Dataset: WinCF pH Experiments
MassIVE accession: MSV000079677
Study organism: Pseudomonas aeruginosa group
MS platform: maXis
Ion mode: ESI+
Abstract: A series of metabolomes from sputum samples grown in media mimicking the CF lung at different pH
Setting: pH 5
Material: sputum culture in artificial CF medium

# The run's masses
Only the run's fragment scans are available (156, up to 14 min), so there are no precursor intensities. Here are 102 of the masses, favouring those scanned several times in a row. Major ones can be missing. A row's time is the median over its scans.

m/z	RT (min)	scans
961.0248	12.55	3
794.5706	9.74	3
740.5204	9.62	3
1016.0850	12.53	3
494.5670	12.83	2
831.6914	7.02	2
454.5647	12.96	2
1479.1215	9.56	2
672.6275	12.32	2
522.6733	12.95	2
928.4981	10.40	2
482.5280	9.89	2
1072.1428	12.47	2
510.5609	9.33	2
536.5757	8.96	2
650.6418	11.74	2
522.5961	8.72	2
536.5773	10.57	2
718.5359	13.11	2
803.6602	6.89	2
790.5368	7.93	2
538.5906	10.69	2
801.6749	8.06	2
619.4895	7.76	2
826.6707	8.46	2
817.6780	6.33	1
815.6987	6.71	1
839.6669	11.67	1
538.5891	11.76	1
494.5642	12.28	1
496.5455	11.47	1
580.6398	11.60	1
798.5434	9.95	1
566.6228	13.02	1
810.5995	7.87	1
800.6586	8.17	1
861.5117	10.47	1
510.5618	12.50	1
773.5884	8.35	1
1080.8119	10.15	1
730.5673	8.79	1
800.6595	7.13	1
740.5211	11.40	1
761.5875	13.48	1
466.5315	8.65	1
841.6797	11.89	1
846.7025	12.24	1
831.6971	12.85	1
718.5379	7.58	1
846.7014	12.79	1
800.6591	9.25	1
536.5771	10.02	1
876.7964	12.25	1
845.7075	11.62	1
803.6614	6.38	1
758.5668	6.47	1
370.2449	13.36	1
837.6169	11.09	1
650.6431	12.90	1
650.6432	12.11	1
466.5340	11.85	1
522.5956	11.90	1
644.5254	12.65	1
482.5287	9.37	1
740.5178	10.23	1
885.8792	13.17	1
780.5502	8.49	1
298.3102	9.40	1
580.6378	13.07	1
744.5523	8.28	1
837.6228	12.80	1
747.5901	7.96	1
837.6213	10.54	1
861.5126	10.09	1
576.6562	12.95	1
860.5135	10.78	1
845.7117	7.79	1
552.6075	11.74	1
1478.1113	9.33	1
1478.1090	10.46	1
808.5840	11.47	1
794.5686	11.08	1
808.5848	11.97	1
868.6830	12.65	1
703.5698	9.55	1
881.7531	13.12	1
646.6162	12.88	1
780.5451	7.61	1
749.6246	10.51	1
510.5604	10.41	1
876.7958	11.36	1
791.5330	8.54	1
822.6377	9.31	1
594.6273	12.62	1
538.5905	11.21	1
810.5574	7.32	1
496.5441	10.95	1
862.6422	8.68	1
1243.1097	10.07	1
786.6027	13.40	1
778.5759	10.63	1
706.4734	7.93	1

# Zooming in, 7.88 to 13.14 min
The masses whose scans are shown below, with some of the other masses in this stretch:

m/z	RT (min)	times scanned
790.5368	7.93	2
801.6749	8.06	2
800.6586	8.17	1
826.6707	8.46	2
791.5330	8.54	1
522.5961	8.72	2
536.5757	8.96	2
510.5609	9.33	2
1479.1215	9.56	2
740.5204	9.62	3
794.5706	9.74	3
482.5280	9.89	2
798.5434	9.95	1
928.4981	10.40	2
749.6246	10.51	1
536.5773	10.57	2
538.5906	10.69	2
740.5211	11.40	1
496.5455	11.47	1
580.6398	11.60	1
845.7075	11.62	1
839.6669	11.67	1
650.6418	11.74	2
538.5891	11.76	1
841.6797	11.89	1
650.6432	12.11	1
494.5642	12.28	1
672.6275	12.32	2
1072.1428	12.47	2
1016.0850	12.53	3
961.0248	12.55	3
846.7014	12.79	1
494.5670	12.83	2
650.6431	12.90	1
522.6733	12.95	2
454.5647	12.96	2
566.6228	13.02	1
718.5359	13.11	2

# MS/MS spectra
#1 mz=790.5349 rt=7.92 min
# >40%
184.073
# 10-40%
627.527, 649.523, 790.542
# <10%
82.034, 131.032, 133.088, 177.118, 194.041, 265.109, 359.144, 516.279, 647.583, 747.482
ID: Best ion formula, uncertain: C45H77NO8P+.
Peak formulas, by exact mass: 359.144: C27H19O+; 790.542: precursor

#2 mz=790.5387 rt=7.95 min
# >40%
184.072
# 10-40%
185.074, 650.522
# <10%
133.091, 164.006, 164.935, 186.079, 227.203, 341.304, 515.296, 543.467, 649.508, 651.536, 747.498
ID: Best ion formula, uncertain: C45H77NO8P+. Class: Glycerophospholipids.
Peak formulas, by exact mass: 341.304: C21H41O3+; 651.536: C43H71O4+; 747.498: C43H72O8P+ (loss of C2H5N)

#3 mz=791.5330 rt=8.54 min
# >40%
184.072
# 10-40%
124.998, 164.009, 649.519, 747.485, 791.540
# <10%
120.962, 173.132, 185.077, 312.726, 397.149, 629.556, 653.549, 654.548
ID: A weak lead: PC 36:8, C44H72NO8P, [M+NH4]+.
Peak formulas, by exact mass: 124.998: C4HN2O3+; 173.132: C13H17+; 747.485: C42H70NO8P+•; 791.540: precursor

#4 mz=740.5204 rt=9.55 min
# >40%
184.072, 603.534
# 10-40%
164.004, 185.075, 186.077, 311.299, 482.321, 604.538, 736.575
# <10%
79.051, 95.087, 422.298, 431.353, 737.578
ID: Best ion formula, uncertain: C41H75NO8P+. Class: Glycerophospholipids.
Peak formulas, by exact mass: 431.353: C28H47O3+; 482.321: C23H49NO7P+; 603.534: C39H71O4+

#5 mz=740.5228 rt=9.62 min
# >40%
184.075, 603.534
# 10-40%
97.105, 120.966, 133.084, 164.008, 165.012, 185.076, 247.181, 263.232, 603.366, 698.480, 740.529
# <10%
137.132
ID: Best ion formula, uncertain: C41H75NO8P+. Class: Glycerophospholipids.
Peak formulas, by exact mass: 137.132: C10H17+; 603.534: C39H71O4+; 740.529: precursor

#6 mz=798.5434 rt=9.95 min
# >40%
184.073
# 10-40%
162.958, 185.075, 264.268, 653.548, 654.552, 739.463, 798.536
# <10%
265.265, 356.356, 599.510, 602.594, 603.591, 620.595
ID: Best ion formula, uncertain: C47H77NO7P+.
Peak formulas, by exact mass: 264.268: C18H34N+; 653.548: C43H73O4+; 798.536: precursor

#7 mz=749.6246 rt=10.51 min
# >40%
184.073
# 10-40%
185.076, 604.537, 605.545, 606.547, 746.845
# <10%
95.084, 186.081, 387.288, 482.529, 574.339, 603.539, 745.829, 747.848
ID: A weak lead: PC O-34:0, C42H86NO7P, [M+H]+. What was isolated is the M+1 isotope of that ion.

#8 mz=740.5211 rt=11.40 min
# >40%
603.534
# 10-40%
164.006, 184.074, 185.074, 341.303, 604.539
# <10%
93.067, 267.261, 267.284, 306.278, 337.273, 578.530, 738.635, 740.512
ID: Best ion formula, uncertain: C41H75NO8P+. Class: Glycerophospholipids.
Peak formulas, by exact mass: 306.278: C20H36NO+; 337.273: C21H37O3+; 341.303: C21H41O3+; 603.534: C39H71O4+

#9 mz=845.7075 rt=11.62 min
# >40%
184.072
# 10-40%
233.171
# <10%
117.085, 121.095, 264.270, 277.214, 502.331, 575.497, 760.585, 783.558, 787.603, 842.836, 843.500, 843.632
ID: A weak lead: PC O-40:2, C48H94NO7P, [M+NH4]+.
Peak formulas, by exact mass: 277.214: C13H29N2O4+

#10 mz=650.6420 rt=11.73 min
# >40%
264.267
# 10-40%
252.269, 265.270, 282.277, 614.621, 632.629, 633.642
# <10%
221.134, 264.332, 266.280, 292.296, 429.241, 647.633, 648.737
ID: Fragments are those of a ceramide. Mass fits Cer 18:1;O2/24:0, C42H83NO3, as [M+H]+.
Peak formulas, by exact mass: 252.269: C17H34N+; 264.267: C18H34N+; 614.621: C42H80NO+ (loss of 2 H2O)

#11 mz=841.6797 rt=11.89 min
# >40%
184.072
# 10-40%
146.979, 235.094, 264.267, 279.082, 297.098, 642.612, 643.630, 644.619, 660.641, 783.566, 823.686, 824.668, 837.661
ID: Likely the lipid PC O-40:4 (C48H90NO7P, [M+NH4]+).
Peak formulas, by exact mass: 264.267: C18H34N+

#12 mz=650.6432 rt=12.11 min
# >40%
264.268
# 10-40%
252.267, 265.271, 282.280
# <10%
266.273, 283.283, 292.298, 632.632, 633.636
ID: Cer 18:1;O2/24:0, C42H83NO3, [M+H]+; ceramide by its class-specific fragments. Double-bond positions are not determined.
Peak formulas, by exact mass: 252.267: C17H34N+; 264.268: C18H34N+; 282.280: C18H36NO+; 292.298: C20H38N+; 632.632: C42H82NO2+ (loss of H2O)

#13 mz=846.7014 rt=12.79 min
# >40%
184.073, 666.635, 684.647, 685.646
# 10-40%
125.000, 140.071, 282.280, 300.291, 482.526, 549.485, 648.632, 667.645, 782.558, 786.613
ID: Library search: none. No confident formula. Losses from the precursor: C6H10O5 to 684.647, C6H12O6 to 666.635. By mass alone: 140.071 C7H10NO2+.

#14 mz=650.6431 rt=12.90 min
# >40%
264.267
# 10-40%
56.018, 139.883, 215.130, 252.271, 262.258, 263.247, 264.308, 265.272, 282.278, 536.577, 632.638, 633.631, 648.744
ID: [M+H]+ of Cer 18:1;O2/24:0, C42H83NO3 (rule-based lipid annotation).
Peak formulas, by exact mass: 264.267: C18H34N+; 282.278: C18H36NO+; 536.577: C36H74NO+

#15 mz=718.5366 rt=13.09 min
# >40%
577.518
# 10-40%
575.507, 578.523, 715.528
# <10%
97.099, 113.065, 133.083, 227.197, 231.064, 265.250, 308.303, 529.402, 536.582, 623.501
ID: [M+H]+ of PE 34:1, C39H76NO8P (rule-based lipid annotation).
Peak formulas, by exact mass: 529.402: C30H58O5P+; 575.507: C37H67O4+; 577.518: C37H69O4+; 623.501: C34H72O7P+ (loss of C5H5NO)

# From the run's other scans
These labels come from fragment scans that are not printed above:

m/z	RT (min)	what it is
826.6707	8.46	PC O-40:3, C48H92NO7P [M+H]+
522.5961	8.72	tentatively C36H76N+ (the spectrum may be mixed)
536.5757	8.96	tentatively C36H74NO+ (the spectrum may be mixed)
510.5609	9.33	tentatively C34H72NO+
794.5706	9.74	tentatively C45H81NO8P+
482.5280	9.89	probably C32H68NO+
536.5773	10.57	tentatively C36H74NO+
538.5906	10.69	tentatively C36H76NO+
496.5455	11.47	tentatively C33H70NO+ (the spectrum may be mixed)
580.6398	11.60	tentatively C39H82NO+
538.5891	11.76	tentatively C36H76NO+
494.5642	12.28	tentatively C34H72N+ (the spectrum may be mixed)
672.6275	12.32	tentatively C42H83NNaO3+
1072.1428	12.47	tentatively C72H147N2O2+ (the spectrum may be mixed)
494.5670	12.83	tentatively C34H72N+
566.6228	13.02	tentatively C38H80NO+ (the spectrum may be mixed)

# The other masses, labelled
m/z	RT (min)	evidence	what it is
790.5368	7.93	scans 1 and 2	tentatively C45H77NO8P+
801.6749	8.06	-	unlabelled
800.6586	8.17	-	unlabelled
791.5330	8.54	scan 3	tentatively PC 36:8, C44H72NO8P [M+NH4]+
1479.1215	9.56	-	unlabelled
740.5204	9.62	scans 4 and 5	tentatively C41H75NO8P+
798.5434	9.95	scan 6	tentatively C47H77NO7P+
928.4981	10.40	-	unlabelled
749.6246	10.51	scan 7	perhaps an isotope peak of C42H87NO7P+
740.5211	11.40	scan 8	tentatively C41H75NO8P+
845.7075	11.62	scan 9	tentatively PC O-40:2, C48H94NO7P [M+NH4]+
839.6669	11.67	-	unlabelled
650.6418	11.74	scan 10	Cer 18:1;O2/24:0, C42H83NO3 [M+H]+
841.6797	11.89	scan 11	likely PC O-40:4, C48H90NO7P [M+NH4]+
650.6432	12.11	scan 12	Cer 18:1;O2/24:0, C42H83NO3 [M+H]+
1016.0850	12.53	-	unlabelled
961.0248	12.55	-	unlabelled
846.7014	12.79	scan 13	unlabelled
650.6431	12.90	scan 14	Cer 18:1;O2/24:0, C42H83NO3 [M+H]+
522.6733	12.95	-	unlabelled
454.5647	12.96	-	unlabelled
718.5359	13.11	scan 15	PE 34:1, C39H76NO8P [M+H]+